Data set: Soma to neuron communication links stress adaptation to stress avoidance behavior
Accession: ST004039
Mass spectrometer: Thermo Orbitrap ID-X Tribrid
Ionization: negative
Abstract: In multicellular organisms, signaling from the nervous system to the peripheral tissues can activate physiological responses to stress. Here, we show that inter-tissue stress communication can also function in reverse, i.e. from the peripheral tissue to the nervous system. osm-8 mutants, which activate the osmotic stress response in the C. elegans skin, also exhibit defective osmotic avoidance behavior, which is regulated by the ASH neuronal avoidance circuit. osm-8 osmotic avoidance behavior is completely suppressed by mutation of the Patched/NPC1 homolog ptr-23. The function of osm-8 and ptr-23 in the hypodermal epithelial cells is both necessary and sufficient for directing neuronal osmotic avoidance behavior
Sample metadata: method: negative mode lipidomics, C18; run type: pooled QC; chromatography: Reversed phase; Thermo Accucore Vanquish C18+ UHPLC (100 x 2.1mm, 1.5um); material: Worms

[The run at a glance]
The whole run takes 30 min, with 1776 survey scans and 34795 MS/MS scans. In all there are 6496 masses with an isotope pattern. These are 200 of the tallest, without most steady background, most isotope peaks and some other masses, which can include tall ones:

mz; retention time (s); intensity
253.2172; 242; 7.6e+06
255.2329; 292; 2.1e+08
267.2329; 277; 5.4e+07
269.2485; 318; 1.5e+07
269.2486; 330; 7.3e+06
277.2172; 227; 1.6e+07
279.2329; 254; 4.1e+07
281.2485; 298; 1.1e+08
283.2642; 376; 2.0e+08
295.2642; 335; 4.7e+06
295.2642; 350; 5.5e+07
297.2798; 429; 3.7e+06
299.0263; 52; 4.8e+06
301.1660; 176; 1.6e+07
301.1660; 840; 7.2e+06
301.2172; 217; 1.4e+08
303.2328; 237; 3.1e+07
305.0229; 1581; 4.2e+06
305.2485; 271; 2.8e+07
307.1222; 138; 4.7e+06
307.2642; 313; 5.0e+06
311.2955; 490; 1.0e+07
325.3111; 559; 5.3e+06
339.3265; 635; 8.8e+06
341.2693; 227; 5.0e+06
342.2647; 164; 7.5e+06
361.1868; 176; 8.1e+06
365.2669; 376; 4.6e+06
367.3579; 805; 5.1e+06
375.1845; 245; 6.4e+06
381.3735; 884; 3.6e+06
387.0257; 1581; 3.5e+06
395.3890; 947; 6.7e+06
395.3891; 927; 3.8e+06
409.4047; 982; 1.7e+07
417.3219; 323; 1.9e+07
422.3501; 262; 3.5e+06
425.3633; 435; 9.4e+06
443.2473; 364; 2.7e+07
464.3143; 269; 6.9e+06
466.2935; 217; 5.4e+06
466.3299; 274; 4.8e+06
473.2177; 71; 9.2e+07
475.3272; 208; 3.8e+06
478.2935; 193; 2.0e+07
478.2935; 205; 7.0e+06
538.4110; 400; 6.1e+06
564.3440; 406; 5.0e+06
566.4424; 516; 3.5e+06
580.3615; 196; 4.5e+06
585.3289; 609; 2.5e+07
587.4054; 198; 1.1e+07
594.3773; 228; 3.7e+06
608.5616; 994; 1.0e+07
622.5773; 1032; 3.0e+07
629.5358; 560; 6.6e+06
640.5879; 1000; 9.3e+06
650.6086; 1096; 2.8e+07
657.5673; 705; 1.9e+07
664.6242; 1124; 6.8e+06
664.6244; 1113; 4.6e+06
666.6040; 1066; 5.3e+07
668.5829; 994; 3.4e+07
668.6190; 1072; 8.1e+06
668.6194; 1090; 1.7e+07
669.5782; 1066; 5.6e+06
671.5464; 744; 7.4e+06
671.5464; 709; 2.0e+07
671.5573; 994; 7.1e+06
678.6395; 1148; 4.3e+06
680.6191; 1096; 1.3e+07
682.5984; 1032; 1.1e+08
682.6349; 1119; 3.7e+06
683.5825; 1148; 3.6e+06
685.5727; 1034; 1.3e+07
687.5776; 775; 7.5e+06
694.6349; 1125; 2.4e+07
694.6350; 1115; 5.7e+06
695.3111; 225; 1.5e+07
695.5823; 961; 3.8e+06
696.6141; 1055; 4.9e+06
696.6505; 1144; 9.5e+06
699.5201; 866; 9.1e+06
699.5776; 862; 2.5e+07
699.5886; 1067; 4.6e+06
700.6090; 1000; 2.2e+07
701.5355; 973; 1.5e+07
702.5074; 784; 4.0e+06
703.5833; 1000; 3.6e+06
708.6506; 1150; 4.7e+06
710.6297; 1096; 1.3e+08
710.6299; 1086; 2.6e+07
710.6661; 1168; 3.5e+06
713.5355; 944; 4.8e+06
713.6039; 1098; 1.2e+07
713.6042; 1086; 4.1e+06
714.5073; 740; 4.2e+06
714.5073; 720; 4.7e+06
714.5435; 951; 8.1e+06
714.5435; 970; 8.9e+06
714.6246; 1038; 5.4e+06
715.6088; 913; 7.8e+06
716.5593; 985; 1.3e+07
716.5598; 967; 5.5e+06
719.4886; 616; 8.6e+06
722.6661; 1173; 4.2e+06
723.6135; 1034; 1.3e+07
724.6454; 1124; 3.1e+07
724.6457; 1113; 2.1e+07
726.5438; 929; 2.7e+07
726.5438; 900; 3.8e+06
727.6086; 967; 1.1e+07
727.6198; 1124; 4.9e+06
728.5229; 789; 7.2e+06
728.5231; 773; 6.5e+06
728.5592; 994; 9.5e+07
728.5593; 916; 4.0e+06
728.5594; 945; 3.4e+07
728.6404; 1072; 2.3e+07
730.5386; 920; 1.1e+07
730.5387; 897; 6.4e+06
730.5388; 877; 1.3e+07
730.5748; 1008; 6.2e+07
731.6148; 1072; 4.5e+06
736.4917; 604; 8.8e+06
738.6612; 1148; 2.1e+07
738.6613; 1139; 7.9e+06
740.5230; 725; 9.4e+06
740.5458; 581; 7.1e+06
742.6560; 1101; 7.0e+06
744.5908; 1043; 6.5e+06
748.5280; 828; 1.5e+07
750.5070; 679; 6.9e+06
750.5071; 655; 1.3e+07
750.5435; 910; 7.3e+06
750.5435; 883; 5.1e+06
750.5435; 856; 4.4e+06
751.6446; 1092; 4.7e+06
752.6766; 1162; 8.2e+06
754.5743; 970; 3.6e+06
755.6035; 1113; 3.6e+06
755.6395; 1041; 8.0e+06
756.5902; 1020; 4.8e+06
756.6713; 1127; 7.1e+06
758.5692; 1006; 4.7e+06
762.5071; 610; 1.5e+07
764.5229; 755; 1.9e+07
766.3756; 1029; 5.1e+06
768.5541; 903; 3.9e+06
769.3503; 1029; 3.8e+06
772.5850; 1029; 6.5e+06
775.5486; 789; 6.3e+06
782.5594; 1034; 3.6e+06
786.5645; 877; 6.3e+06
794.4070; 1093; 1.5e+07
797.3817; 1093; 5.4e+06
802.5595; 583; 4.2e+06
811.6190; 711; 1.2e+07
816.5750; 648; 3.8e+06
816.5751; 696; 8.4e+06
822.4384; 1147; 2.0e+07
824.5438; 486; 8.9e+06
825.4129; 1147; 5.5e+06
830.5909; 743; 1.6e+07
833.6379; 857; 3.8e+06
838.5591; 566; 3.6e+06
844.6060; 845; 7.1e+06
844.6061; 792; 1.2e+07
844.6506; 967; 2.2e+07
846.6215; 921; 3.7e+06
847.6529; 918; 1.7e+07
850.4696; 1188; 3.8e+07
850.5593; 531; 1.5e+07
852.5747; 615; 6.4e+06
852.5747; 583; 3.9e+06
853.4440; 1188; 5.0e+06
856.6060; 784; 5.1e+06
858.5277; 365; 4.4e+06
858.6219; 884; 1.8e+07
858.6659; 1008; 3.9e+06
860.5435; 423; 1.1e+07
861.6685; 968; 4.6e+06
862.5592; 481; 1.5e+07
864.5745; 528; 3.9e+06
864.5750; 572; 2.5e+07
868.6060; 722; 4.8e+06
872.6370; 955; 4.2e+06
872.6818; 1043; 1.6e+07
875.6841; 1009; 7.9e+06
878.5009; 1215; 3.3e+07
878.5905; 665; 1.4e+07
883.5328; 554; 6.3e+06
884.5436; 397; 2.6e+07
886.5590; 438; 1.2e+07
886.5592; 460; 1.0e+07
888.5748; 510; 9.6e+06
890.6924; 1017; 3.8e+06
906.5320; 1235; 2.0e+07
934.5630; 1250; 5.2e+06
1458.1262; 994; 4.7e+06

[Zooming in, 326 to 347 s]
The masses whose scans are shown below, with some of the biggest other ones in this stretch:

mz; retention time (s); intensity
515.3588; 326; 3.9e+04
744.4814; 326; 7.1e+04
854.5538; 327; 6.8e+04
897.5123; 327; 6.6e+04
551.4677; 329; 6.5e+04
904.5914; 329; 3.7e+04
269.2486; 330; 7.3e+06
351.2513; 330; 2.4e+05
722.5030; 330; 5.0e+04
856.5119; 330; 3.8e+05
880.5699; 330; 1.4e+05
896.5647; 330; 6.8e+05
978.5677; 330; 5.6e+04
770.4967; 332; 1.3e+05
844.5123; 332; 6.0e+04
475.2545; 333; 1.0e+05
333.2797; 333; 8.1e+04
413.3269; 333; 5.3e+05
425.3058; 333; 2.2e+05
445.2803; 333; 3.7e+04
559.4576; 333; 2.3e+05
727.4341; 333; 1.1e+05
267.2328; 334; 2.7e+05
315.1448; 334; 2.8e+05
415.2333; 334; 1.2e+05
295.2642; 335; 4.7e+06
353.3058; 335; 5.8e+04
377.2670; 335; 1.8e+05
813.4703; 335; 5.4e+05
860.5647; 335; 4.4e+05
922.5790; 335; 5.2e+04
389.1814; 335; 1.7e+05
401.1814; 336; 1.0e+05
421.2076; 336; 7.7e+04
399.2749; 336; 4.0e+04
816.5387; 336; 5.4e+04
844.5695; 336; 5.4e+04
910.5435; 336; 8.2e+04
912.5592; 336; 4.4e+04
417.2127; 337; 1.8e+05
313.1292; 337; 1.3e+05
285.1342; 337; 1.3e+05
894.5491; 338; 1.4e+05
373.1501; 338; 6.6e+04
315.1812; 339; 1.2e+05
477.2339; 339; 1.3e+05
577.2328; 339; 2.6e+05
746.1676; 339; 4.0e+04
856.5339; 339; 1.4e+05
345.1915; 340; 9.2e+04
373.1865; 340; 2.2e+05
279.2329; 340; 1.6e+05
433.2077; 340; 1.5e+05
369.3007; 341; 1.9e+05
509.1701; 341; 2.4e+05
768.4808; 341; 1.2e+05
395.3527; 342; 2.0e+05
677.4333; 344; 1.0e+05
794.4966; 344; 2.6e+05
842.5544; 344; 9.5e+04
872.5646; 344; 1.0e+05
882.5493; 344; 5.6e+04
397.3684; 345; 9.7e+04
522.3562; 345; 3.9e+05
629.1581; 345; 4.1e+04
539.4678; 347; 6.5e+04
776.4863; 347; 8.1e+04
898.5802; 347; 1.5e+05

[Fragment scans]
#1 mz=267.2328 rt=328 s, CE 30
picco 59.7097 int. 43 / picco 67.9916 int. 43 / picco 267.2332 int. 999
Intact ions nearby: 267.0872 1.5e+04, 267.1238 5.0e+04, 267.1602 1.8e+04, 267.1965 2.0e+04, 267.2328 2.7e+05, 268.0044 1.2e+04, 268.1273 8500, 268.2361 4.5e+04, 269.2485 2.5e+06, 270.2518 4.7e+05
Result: Ion formula C17H31O2-; adduct and structure open. This scan alone may not settle the call.

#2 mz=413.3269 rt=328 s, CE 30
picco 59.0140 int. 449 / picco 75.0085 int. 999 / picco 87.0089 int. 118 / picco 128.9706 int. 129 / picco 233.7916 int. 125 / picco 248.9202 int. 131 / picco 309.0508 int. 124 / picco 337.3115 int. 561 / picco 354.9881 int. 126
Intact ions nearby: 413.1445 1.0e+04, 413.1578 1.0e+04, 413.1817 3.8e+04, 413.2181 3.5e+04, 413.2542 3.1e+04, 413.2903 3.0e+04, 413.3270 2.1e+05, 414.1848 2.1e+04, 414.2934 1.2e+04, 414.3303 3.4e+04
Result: Tentative composition C24H45O5-. Estimated probability 0.63.
Peaks: m/z 337.3115 C22H41O2-; m/z 87.0089 C3H3O3-; m/z 75.0085 C2H3O3-; m/z 59.0140 C2H3O2-

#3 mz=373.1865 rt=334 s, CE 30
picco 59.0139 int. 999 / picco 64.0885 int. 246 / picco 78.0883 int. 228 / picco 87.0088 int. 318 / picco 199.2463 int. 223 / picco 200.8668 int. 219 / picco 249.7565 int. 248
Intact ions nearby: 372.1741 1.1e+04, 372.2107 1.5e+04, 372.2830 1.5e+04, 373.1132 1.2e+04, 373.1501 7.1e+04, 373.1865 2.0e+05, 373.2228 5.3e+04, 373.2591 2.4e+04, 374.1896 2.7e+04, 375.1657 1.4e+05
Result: Tentative composition C18H29O8-. Estimated probability 0.65.
Peaks: m/z 87.0088 C3H3O3-; m/z 59.0139 C2H3O2-

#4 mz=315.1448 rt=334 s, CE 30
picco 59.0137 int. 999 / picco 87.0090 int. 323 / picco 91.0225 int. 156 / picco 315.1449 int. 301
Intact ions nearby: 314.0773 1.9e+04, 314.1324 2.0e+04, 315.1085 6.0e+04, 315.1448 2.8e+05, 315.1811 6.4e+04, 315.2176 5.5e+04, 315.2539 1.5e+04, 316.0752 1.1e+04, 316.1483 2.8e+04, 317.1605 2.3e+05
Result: Ion formula C15H23O7-; adduct and structure open. This scan alone may not settle the call. Estimated probability 0.93.
Peaks: m/z 315.1449 C15H23O7- (precursor); m/z 87.0090 C3H3O3-; m/z 59.0137 C2H3O2-

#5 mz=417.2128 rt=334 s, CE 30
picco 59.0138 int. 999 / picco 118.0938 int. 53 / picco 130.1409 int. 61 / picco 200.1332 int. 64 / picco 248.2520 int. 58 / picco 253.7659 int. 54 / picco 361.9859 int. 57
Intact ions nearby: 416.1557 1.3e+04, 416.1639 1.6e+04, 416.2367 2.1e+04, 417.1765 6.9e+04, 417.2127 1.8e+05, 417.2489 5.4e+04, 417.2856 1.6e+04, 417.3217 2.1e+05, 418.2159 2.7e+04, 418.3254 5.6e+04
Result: Tentative composition C20H33O9-. This scan alone may not settle the call. Estimated probability 0.88. The spectrum may be mixed.
Peaks: m/z 59.0138 C2H3O2-

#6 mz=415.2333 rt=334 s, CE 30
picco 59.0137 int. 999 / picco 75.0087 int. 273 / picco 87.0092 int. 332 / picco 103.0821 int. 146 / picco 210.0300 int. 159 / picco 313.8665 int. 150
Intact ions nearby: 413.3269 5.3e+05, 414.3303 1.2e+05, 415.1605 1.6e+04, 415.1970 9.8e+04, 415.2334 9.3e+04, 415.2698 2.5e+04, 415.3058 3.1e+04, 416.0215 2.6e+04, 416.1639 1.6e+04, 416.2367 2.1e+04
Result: Tentative composition C21H35O8-. Estimated probability 0.78. The spectrum may be mixed.
Peaks: m/z 87.0092 C3H3O3-; m/z 75.0087 C2H3O3-; m/z 59.0137 C2H3O2-

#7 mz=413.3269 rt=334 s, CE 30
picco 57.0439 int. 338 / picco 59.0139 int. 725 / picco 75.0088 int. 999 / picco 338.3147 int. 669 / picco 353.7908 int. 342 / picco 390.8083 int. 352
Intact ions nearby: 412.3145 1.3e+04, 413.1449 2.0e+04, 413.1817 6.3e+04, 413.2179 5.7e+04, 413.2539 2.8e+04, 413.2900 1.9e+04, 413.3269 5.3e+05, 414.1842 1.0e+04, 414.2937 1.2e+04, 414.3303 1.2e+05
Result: Ion formula C24H45O5-; adduct and structure open. This scan alone may not settle the call. Estimated probability 0.95.
Peaks: m/z 75.0088 C2H3O3-; m/z 59.0139 C2H3O2-

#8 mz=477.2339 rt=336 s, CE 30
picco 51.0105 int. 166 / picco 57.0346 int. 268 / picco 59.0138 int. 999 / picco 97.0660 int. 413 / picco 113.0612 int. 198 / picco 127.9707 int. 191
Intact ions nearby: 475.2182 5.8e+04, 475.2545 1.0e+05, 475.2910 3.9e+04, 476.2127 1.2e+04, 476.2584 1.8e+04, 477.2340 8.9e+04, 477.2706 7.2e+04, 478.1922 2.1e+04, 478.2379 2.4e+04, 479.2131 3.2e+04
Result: Tentative composition C22H37O11-. Estimated probability 0.68.
Peaks: m/z 113.0612 C6H9O2-; m/z 97.0660 C6H9O-; m/z 59.0138 C2H3O2-; m/z 57.0346 C3H5O-

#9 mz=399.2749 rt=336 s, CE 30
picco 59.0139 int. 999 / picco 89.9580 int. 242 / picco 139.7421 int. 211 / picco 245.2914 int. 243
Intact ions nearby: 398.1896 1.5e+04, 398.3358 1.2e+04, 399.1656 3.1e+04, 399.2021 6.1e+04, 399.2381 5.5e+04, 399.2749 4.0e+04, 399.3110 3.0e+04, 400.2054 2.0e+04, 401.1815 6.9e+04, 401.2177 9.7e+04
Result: Ion formula C22H39O6-; adduct and structure open. Estimated probability 0.91. The spectrum may be mixed.
Peaks: m/z 59.0139 C2H3O2-

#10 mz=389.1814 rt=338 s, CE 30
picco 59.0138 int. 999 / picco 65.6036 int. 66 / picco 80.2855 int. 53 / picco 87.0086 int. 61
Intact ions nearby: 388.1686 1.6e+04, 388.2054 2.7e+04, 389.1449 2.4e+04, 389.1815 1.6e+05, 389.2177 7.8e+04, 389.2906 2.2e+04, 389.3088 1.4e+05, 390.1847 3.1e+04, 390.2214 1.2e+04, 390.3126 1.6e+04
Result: Tentative composition C18H29O9-. Estimated probability 0.67. The spectrum may be mixed.
Peaks: m/z 87.0086 C3H3O3-; m/z 59.0138 C2H3O2-

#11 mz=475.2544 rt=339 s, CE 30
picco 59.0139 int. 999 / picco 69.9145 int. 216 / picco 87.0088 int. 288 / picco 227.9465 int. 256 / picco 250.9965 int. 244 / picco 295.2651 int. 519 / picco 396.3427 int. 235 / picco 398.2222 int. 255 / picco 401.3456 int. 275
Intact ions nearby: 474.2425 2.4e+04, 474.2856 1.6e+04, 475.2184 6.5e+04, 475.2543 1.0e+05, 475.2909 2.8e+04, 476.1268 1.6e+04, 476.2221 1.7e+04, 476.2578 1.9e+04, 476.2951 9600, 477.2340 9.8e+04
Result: Ion formula C23H39O10-; adduct and structure open. This scan alone may not settle the call. Estimated probability 0.93.
Peaks: m/z 295.2651 C19H35O2-; m/z 87.0088 C3H3O3-; m/z 59.0139 C2H3O2-

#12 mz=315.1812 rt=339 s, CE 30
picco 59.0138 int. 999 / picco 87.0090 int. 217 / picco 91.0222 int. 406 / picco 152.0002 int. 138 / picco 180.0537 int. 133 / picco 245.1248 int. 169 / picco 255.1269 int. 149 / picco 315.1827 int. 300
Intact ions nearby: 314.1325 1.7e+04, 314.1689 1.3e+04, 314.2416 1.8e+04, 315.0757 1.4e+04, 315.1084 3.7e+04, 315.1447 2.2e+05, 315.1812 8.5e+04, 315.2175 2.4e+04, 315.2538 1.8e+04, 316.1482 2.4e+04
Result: Ion formula C16H27O6-; adduct and structure open. This scan alone may not settle the call. Estimated probability 0.96. The spectrum may be mixed.
Peaks: m/z 315.1827 C16H27O6- (precursor); m/z 87.0090 C3H3O3-; m/z 59.0138 C2H3O2-

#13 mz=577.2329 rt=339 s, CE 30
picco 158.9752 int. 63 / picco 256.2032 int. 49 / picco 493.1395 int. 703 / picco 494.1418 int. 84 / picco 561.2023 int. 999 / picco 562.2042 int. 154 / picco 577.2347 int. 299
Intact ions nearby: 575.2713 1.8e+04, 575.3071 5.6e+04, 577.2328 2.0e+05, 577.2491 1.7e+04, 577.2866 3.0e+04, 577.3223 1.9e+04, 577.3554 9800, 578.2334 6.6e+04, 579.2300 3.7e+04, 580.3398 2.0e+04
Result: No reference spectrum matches. Tentative formulas, best first: C27H37N4O8S- 0.22.

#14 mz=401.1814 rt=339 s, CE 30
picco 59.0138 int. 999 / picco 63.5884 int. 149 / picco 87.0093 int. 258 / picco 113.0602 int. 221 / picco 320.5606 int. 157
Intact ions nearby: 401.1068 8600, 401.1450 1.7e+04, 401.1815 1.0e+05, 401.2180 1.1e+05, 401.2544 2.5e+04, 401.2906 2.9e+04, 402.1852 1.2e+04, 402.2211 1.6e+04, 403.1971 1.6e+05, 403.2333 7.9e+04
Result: Ion formula C19H29O9-; adduct and structure open. Estimated probability 0.98. The spectrum may be mixed.
Peaks: m/z 113.0602 C6H9O2-; m/z 87.0093 C3H3O3-; m/z 59.0138 C2H3O2-

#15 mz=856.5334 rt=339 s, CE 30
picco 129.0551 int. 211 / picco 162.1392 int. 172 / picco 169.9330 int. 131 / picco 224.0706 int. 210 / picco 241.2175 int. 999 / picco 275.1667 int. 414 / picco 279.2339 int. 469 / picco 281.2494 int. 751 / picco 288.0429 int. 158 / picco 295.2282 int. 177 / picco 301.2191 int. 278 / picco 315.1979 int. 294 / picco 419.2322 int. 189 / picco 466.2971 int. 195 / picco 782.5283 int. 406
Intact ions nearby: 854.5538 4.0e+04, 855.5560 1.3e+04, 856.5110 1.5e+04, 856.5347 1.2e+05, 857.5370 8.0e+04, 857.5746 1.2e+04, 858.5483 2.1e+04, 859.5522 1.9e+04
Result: Tentative composition C45H79NO12P-. Estimated probability 0.61.
Peaks: m/z 466.2971 C29H40NO4-; m/z 419.2322 C23H33NO6-•; m/z 295.2282 C18H31O3-; m/z 288.0429 C14H11NO4P-; m/z 281.2494 C18H33O2-; m/z 279.2339 C18H31O2-; m/z 241.2175 C15H29O2-; m/z 129.0551 C6H9O3-

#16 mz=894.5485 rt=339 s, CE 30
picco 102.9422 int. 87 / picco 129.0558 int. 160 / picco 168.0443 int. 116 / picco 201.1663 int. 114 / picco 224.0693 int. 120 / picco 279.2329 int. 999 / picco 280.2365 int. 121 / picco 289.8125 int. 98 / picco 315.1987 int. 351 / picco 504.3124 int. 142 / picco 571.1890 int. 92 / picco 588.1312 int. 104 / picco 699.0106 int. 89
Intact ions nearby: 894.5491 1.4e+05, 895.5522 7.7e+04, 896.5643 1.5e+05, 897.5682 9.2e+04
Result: Tentative composition C48H81NO12P-. This scan alone may not settle the call. Estimated probability 0.73.
Peaks: m/z 315.1987 C23H25N-•; m/z 279.2329 C18H31O2-; m/z 224.0693 C7H15NO5P-; m/z 129.0558 C6H9O3-

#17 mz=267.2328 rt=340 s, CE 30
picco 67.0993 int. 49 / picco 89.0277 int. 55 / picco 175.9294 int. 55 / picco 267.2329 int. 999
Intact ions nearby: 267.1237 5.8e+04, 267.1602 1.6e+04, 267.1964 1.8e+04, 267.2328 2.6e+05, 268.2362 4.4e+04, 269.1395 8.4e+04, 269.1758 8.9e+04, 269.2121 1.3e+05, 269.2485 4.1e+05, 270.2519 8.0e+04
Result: Ion formula C17H31O2-; adduct and structure open. This scan alone may not settle the call.

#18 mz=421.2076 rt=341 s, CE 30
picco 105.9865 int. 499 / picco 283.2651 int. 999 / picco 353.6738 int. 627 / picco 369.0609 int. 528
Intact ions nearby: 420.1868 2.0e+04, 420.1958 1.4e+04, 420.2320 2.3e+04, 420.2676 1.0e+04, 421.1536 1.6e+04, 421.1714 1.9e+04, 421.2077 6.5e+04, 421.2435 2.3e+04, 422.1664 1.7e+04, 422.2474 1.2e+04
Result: Tentative composition C19H33O10-. This scan alone may not settle the call. Some main peaks are unassigned, so the spectrum may be mixed.

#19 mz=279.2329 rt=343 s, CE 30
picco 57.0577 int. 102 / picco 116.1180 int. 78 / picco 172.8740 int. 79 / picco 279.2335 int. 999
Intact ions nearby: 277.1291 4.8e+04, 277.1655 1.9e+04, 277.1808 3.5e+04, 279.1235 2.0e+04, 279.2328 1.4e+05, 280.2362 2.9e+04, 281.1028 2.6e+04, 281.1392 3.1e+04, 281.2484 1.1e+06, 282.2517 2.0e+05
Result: Tentative composition C18H31O2-. This scan alone may not settle the call.

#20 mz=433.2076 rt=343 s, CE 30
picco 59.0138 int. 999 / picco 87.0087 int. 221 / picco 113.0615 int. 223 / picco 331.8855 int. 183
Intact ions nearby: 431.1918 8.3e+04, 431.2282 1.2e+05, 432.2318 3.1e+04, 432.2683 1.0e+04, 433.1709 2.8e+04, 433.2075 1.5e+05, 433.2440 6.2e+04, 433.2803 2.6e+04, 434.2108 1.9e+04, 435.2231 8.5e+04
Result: Tentative composition C20H33O10-. Estimated probability 0.72.
Peaks: m/z 113.0615 C6H9O2-; m/z 87.0087 C3H3O3-; m/z 59.0138 C2H3O2-

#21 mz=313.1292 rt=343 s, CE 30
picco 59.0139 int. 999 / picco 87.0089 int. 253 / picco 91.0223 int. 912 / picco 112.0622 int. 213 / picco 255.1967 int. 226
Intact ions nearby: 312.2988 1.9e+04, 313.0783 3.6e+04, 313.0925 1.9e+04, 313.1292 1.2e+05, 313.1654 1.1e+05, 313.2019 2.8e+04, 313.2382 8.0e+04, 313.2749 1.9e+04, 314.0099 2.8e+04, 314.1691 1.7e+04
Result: Tentative composition C15H21O7-. This scan alone may not settle the call. The spectrum may be mixed.

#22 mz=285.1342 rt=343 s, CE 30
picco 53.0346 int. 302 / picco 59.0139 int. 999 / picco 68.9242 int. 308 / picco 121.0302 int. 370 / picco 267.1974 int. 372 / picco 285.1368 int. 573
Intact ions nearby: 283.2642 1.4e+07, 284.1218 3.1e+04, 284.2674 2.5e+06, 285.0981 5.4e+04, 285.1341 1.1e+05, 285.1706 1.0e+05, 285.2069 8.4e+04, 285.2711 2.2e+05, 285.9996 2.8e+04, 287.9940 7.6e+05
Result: Tentative composition C14H21O6-. Estimated probability 0.76. The spectrum may be mixed.
Peaks: m/z 285.1368 C14H21O6- (precursor); m/z 121.0302 C7H5O2-; m/z 59.0139 C2H3O2-

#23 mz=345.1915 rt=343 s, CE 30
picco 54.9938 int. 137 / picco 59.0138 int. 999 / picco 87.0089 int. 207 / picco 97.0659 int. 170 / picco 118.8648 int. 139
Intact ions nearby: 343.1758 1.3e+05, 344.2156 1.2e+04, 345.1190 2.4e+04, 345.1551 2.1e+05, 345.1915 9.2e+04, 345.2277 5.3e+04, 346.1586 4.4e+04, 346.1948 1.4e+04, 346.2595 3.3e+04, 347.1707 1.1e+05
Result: Tentative composition C17H29O7-. Estimated probability 0.87. The spectrum may be mixed.
Peaks: m/z 97.0659 C6H9O-; m/z 87.0089 C3H3O3-; m/z 59.0138 C2H3O2-

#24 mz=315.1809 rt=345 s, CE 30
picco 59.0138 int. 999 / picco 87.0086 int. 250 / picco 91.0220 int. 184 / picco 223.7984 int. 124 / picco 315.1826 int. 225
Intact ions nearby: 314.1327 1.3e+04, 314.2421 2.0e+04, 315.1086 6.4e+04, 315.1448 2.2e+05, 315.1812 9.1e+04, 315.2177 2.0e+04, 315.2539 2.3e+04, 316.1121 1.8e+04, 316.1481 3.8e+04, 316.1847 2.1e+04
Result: Ion formula C16H27O6-; adduct and structure open. This scan alone may not settle the call. Estimated probability 0.96. The spectrum may be mixed.
Peaks: m/z 315.1826 C16H27O6- (precursor); m/z 87.0086 C3H3O3-; m/z 59.0138 C2H3O2-

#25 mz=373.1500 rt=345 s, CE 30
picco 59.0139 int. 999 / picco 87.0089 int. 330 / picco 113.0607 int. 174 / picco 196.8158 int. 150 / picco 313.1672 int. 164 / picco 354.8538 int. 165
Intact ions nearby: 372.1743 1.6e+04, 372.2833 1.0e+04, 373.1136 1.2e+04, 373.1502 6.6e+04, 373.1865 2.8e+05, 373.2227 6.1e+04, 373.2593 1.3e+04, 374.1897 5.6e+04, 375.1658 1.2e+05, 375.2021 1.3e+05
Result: Tentative composition C17H25O9-. This scan alone may not settle the call. Estimated probability 0.88. The spectrum may be mixed.
Peaks: m/z 113.0607 C6H9O2-; m/z 87.0089 C3H3O3-; m/z 59.0139 C2H3O2-

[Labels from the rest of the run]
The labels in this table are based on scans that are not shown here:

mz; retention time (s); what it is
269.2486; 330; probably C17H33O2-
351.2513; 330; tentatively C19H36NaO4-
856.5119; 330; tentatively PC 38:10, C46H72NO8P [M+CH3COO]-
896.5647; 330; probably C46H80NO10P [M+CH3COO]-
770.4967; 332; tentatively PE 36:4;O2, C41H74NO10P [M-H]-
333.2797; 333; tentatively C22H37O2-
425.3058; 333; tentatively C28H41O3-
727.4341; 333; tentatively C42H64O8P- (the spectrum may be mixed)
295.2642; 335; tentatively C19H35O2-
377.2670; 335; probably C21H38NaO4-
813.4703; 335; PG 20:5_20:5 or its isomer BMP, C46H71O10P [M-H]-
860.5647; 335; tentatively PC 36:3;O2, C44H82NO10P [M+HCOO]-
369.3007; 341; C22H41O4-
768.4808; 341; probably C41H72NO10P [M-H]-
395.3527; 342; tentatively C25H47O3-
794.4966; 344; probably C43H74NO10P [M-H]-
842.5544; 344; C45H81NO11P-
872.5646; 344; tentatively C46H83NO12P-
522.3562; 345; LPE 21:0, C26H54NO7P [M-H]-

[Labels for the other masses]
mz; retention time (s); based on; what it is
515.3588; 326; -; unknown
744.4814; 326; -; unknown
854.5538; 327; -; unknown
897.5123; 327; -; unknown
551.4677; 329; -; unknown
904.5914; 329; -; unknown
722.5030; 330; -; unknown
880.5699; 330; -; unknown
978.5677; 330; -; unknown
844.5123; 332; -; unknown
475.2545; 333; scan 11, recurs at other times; probably C23H39O10- (perhaps background, or a peak's tail)
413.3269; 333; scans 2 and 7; tentatively C24H45O5-
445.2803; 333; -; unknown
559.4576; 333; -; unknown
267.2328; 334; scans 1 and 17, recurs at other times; probably C17H31O2- (perhaps background, or a peak's tail)
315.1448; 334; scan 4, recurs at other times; probably C15H23O7- (perhaps background, or a peak's tail)
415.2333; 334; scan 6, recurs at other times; tentatively C21H35O8- (the spectrum may be mixed) (perhaps background, or a peak's tail)
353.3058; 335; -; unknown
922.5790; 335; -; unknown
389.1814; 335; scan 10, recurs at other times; tentatively C18H29O9- (the spectrum may be mixed) (perhaps background, or a peak's tail)
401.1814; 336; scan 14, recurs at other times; C19H29O9- (the spectrum may be mixed) (perhaps background, or a peak's tail)
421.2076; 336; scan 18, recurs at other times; tentatively C19H33O10- (the spectrum may be mixed) (perhaps background, or a peak's tail)
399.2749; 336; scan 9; C22H39O6- (the spectrum may be mixed)
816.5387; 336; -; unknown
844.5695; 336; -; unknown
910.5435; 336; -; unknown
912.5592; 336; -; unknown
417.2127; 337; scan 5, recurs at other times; tentatively C20H33O9- (the spectrum may be mixed) (perhaps background, or a peak's tail)
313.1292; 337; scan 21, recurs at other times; tentatively C15H21O7- (the spectrum may be mixed) (perhaps background, or a peak's tail)
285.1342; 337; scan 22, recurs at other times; tentatively C14H21O6- (the spectrum may be mixed) (perhaps background, or a peak's tail)
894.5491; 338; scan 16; tentatively C48H81NO12P-
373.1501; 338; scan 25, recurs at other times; tentatively C17H25O9- (the spectrum may be mixed) (perhaps background, or a peak's tail)
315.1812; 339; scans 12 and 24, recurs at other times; probably C16H27O6- (the spectrum may be mixed) (perhaps background, or a peak's tail)
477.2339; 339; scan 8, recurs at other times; tentatively C22H37O11- (perhaps background, or a peak's tail)
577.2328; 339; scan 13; unknown
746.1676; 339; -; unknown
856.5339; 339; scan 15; tentatively C45H79NO12P-
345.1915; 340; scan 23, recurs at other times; tentatively C17H29O7- (the spectrum may be mixed) (perhaps background, or a peak's tail)
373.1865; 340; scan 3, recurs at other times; tentatively C18H29O8- (perhaps background, or a peak's tail)
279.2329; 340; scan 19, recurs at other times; tentatively C18H31O2- (perhaps background, or a peak's tail)
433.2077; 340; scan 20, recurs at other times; tentatively C20H33O10- (perhaps background, or a peak's tail)
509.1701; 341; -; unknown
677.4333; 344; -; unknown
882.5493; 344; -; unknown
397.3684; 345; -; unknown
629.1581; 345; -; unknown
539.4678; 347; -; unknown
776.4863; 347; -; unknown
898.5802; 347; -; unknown